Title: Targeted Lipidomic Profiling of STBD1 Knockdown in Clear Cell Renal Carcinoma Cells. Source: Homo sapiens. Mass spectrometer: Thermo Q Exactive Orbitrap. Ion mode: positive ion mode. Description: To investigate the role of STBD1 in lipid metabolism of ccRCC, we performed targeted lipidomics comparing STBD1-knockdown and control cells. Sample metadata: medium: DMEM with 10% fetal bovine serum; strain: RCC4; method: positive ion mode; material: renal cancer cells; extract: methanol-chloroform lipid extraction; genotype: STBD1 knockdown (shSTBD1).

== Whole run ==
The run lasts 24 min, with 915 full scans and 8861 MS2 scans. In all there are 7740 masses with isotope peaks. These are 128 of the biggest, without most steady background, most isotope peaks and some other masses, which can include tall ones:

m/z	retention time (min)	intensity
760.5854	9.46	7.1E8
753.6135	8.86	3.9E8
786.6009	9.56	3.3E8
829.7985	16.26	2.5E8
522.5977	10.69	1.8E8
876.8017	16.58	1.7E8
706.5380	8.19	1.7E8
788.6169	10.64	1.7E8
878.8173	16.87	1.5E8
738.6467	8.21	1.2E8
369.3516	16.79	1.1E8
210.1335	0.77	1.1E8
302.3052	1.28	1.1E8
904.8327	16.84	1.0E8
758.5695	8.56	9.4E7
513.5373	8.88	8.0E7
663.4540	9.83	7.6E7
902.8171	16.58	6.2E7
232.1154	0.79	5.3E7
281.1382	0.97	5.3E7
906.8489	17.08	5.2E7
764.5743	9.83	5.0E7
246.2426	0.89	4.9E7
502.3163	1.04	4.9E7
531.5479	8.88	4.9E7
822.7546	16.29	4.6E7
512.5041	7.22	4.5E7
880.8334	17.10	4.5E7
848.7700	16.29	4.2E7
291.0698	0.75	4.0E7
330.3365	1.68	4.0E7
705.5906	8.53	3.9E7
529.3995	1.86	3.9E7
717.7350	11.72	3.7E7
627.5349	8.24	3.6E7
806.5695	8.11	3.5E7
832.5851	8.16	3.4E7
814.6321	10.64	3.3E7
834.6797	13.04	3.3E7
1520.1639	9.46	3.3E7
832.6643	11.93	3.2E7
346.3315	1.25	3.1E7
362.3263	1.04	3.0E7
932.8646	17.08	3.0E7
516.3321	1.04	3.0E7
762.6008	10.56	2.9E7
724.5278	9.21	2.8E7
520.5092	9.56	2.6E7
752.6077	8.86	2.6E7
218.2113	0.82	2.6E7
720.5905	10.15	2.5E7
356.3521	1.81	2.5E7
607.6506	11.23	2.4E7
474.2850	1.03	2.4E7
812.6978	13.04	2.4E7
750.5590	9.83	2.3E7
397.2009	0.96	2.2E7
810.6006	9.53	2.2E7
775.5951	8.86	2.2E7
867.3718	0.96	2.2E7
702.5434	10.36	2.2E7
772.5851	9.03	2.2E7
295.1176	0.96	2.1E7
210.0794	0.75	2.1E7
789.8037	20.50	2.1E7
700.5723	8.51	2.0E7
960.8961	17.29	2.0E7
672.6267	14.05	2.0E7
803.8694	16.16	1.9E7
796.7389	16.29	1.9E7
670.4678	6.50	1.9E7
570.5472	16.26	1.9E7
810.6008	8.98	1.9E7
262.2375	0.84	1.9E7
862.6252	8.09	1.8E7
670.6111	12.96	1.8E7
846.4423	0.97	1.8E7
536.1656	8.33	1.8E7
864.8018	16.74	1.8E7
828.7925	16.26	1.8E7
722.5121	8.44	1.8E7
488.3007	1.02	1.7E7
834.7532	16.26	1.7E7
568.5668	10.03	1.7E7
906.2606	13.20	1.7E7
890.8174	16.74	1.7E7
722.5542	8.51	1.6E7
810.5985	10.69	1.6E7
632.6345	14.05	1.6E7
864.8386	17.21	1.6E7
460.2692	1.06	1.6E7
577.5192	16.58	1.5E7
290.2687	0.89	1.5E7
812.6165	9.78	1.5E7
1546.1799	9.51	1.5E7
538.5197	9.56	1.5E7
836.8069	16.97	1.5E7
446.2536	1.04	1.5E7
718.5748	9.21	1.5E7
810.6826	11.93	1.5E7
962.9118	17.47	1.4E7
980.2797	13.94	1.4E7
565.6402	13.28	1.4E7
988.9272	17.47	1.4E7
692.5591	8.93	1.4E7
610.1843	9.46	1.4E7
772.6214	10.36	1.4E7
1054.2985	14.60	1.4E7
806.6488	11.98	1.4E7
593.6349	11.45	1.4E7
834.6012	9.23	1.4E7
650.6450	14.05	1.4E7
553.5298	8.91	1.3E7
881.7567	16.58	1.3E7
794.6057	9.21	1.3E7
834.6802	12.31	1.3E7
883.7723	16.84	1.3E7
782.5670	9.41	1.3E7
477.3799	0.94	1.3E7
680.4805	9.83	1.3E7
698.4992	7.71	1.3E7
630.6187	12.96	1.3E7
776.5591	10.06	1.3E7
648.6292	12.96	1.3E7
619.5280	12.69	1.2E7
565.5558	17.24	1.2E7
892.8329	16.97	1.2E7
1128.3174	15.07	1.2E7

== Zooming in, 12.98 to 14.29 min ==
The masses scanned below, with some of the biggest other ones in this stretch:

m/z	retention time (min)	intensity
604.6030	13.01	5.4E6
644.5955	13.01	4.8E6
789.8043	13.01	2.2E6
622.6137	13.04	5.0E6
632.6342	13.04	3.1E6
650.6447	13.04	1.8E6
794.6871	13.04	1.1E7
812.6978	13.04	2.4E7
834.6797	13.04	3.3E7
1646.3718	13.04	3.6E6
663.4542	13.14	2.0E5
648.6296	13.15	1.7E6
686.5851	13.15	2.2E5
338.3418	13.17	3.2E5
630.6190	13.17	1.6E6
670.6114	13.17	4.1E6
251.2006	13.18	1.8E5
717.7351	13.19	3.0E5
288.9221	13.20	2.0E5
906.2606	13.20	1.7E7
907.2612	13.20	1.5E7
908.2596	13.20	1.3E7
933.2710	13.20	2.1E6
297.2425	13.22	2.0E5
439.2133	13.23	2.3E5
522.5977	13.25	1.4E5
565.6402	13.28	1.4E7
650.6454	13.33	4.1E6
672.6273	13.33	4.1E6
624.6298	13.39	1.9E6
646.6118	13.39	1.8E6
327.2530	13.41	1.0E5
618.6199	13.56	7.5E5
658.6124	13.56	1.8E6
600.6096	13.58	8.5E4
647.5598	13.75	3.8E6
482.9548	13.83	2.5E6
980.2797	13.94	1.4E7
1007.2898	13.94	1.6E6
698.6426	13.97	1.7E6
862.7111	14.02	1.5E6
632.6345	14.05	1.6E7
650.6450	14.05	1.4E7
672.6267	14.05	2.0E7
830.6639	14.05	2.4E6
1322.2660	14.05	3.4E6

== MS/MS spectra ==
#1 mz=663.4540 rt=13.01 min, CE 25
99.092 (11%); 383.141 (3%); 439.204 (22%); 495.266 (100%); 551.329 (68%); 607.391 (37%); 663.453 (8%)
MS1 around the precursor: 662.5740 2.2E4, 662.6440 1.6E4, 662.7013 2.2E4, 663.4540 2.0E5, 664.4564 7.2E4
[M+H]+ of C42H63O4P, probably Tris(2,4-di-tert-butylphenyl)phosphate, CC(C)(C)c1ccc(OP(=O)(Oc2ccc(C(C)(C)C)cc2C(C)(C)C)Oc2ccc(C(C)(C)C)cc2C(C)(C)C)c(C(C)(C)C)c1.

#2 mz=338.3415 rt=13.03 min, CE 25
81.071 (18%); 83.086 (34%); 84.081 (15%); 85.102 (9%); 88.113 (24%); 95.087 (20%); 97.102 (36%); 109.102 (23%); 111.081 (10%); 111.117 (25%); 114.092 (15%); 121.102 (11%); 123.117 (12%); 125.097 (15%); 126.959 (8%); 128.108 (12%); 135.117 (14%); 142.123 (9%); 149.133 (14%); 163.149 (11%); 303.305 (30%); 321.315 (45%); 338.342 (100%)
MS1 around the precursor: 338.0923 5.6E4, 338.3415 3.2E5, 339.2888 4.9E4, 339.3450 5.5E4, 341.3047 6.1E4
Composition C22H44NO+; not identified further. Likely class: Fatty Acyls.
Fragment ions:
  m/z 81.071 C6H9+
  m/z 83.086 C6H11+
  m/z 84.081 C5H10N+
  m/z 85.102 C6H13+
  m/z 88.113 C5H14N+
  m/z 95.087 C7H11+
  m/z 97.102 C7H13+
  m/z 109.102 C8H13+
  m/z 111.081 C7H11O+
  m/z 111.117 C8H15+
  m/z 114.092 C6H12NO+
  m/z 121.102 C9H13+
  m/z 123.117 C9H15+
  m/z 125.097 C8H13O+
  m/z 128.108 C7H14NO+
  m/z 135.117 C10H15+
  m/z 142.123 C8H16NO+
  m/z 149.133 C11H17+
  m/z 163.149 C12H19+
  m/z 303.305 C22H39+
  m/z 338.342 precursor

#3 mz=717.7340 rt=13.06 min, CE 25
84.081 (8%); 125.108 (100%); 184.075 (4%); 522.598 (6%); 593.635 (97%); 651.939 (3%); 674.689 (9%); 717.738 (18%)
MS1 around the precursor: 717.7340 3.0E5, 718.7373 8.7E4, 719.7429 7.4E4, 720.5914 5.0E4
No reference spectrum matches. No formula scored well. Fragments with one fitting formula: 125.108 C7H13N2+, 84.081 C5H10N+.

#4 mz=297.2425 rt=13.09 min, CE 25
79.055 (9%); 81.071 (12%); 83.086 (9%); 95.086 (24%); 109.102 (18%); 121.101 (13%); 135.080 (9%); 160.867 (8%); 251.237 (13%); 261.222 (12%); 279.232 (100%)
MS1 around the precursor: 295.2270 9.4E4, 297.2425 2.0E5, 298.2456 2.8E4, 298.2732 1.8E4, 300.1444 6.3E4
Composition C18H33O3+; not identified further.

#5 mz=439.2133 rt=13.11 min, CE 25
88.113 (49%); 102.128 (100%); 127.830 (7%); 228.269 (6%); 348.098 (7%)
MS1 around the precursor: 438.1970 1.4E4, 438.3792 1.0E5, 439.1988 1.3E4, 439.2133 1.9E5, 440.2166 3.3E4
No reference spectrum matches. Tentative formulas, best first: C27H27N4O2+, score 0.36. Fragments with one fitting formula: 102.128 C6H16N+, 88.113 C5H14N+.

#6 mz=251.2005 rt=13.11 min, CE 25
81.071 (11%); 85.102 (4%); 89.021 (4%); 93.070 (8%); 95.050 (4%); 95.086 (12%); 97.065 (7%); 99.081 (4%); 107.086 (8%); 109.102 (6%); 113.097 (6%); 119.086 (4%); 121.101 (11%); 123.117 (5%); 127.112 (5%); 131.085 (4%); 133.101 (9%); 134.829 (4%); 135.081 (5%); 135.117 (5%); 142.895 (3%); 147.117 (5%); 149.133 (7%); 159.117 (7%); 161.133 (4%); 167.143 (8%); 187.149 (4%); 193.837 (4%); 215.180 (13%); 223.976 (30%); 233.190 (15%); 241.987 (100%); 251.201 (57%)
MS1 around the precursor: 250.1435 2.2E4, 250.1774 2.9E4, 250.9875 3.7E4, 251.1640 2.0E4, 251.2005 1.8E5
Composition C16H27O2+; not identified further.

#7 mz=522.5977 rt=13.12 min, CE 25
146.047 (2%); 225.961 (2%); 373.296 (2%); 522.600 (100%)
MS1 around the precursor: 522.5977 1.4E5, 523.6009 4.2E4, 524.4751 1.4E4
Ion formula probably C36H76N+.

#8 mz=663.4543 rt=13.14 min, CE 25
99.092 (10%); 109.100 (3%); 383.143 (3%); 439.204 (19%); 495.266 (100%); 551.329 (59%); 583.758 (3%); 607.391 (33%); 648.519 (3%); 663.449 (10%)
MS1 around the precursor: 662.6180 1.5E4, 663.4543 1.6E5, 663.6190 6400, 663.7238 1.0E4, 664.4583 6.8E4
[M+H]+ of C42H63O4P, probably Tris(2,4-di-tert-butylphenyl)phosphate, CC(C)(C)c1ccc(OP(=O)(Oc2ccc(C(C)(C)C)cc2C(C)(C)C)Oc2ccc(C(C)(C)C)cc2C(C)(C)C)c(C(C)(C)C)c1.

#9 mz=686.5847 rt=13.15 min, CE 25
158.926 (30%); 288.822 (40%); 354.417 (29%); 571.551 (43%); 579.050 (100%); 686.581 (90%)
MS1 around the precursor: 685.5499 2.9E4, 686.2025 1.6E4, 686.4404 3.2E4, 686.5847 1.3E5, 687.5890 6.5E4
Composition C42H81KNO3+; not identified further. Another ion of the same compound would help confirm this.

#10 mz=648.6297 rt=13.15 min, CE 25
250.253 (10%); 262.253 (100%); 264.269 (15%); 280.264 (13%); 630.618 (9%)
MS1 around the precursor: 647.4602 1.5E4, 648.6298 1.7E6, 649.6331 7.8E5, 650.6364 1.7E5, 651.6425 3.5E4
Elutes with scan 9, and the two masses fit one molecule, C42H81NO3, as [M+K]+ there and [M+H]+ here. The ion is then C42H82NO3+.

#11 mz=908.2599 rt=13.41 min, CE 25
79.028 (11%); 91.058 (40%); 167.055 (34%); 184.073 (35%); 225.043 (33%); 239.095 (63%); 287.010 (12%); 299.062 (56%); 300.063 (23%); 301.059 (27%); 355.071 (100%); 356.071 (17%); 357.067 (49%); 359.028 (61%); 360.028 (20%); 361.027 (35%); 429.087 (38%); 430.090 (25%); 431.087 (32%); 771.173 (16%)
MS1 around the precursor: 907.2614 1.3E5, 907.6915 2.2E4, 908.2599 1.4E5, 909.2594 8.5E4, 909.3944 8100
Reads as siloxane background ion.

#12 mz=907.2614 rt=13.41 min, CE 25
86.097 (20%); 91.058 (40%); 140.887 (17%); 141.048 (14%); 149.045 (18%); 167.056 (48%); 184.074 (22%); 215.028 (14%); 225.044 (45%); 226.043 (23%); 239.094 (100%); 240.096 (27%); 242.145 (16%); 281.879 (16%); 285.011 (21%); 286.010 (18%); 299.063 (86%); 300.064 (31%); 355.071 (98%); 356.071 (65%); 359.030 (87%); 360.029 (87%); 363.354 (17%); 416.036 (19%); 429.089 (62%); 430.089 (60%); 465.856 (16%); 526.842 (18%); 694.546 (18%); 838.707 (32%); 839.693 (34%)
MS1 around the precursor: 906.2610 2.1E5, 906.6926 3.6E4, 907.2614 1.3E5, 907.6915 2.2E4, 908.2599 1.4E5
Reads as siloxane background ion.

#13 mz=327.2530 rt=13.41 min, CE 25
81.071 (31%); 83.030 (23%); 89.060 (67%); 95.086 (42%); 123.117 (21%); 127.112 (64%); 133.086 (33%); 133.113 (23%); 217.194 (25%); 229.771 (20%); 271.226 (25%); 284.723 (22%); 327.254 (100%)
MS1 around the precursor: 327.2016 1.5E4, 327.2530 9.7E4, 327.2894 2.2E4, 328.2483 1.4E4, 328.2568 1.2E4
Ion formula probably C19H35O4+.
Ranked candidates:
  bempedoic acid, CC(C)(CCCCCC(O)CCCCCC(C)(C)C(=O)O)C(=O)O as [M+H-H2O]+, p=0.10
  Avocadyne Acetate, C#CCCCCCCCCCCCC(O)CC(O)COC(C)=O as [M+H]+, p=0.04
  Avocadyne 2-acetate, C#CCCCCCCCCCCCC(O)CC(CO)OC(C)=O as [M+H]+, p=0.04
  none of these, p=0.82
Fragment ions:
  m/z 81.071 C6H9+
  m/z 95.086 C7H11+
  m/z 123.117 C9H15+
  m/z 127.112 C8H15O+
  m/z 327.254 precursor

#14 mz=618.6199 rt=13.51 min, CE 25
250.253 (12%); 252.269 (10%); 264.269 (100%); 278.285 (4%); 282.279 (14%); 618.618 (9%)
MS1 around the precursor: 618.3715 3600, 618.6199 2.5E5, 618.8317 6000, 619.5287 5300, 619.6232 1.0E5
Level 3: Cer 18:1;O2/23:0 | C41H81NO3 | [M+H-H2O]+.
Fragment ions:
  m/z 278.285 C19H36N+
  m/z 618.618 precursor

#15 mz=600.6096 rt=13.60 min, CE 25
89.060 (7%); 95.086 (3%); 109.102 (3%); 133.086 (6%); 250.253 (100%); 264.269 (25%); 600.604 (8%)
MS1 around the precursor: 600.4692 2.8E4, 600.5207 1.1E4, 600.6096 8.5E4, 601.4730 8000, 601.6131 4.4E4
Appears at about the same time as scan 14, and together they fit one molecule, C41H81NO3, as [M+H-H2O]+ there and [M+H-2H2O]+ here. That would make the ion C41H78NO+.

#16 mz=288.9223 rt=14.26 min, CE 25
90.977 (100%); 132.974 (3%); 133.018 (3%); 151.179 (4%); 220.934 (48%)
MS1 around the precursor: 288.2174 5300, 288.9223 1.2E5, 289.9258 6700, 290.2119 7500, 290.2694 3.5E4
Reads as inorganic or metal-containing ion.

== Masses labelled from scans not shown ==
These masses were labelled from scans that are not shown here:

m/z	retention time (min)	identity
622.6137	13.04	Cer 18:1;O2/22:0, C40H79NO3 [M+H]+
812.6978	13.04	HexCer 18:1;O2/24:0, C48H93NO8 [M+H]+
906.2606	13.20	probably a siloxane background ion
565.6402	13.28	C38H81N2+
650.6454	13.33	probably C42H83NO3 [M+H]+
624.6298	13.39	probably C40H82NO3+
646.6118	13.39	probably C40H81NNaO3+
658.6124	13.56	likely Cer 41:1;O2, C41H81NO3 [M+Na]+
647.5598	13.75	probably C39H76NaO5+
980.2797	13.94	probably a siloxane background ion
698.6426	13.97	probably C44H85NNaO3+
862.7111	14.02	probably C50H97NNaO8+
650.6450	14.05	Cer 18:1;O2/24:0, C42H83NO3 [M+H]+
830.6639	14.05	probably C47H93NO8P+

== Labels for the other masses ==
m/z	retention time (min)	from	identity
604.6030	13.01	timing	probably [M+H-H2O]+ of the molecule that gives 622.6137 (Cer 18:1;O2/22:0)
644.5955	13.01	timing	probably [M+Na]+ of the molecule that gives 622.6137 (Cer 18:1;O2/22:0)
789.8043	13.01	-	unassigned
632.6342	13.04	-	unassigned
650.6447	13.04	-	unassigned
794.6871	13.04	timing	probably [M+H-H2O]+ of the molecule that gives 812.6978 (HexCer 18:1;O2/24:0)
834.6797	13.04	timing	probably [M+Na]+ of the molecule that gives 812.6978 (HexCer 18:1;O2/24:0)
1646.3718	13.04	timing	probably [2M+Na]+ of the molecule that gives 812.6978 (HexCer 18:1;O2/24:0)
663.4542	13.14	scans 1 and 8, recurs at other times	likely Tris(2,4-di-tert-butylphenyl)phosphate, C42H63O4P [M+H]+, usually a lab contaminant (perhaps background, or a peak's tail)
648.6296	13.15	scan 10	probably C42H82NO3+, which with 670.6114, 686.5851 and 630.6190 fits [M+H]+ of C42H81NO3
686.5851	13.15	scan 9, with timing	probably [M+K]+ of the molecule that gives 648.6296 (C42H81NO3)
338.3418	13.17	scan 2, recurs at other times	C22H44NO+ (perhaps background, or a peak's tail)
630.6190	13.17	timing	probably [M+H-H2O]+ of the molecule that gives 648.6296 (C42H81NO3)
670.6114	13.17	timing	probably [M+Na]+ of the molecule that gives 648.6296 (C42H81NO3)
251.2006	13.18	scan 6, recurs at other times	probably C16H27O2+ (perhaps background, or a peak's tail)
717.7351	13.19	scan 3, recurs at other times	unassigned (perhaps background, or a peak's tail)
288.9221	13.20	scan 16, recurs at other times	probably an inorganic or metal-containing ion (perhaps background, or a peak's tail)
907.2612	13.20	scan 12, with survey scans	probably an isotope peak of 906.2606
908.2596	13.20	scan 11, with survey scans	probably an isotope peak of 906.2606
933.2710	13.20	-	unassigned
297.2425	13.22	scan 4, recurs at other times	probably C18H33O3+ (perhaps background, or a peak's tail)
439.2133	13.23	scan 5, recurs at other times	unassigned (perhaps background, or a peak's tail)
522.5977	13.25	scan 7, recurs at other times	tentatively C36H76N+ (perhaps background, or a peak's tail)
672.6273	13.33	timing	probably [M+Na]+ of the molecule that gives 650.6454 (C42H83NO3)
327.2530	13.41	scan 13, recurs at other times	tentatively C19H35O4+ (perhaps background, or a peak's tail)
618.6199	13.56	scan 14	Cer 18:1;O2/23:0, C41H81NO3 [M+H-H2O]+
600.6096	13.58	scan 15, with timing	probably [M+H-2H2O]+ of the molecule that gives 618.6199 (Cer 18:1;O2/23:0)
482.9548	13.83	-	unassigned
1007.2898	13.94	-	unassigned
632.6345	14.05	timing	probably [M+H-H2O]+ of the molecule that gives 650.6450 (Cer 18:1;O2/24:0)
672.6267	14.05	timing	probably [M+Na]+ of the molecule that gives 650.6450 (Cer 18:1;O2/24:0)
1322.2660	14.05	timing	probably [2M+Na]+ of the molecule that gives 650.6450 (Cer 18:1;O2/24:0)

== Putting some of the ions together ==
- At 13.04 min, 4 masses probably come from one molecule, HexCer 18:1;O2/24:0 (C48H93NO8): 812.6978 [M+H]+, 834.6797 [M+Na]+, 794.6871 [M+H-H2O]+ and 1646.3718 [2M+Na]+.
- At 13.04 min, 3 masses probably come from one molecule, Cer 18:1;O2/22:0 (C40H79NO3): 622.6137 [M+H]+, 644.5955 [M+Na]+ and 604.6030 [M+H-H2O]+.
- At 13.15 min, 4 masses probably come from one molecule, C42H81NO3: 648.6296 [M+H]+, 670.6114 [M+Na]+, 686.5851 [M+K]+ and 630.6190 [M+H-H2O]+.
- At 13.33 min, 2 masses probably come from one molecule, C42H83NO3: 650.6454 [M+H]+ and 672.6273 [M+Na]+.
- At 13.56 min, 2 masses probably come from one molecule, Cer 18:1;O2/23:0 (C41H81NO3): 618.6199 [M+H-H2O]+ and 600.6096 [M+H-2H2O]+.
- At 14.05 min, 4 masses probably come from one molecule, Cer 18:1;O2/24:0 (C42H83NO3): 650.6450 [M+H]+, 672.6267 [M+Na]+, 632.6345 [M+H-H2O]+ and 1322.2660 [2M+Na]+.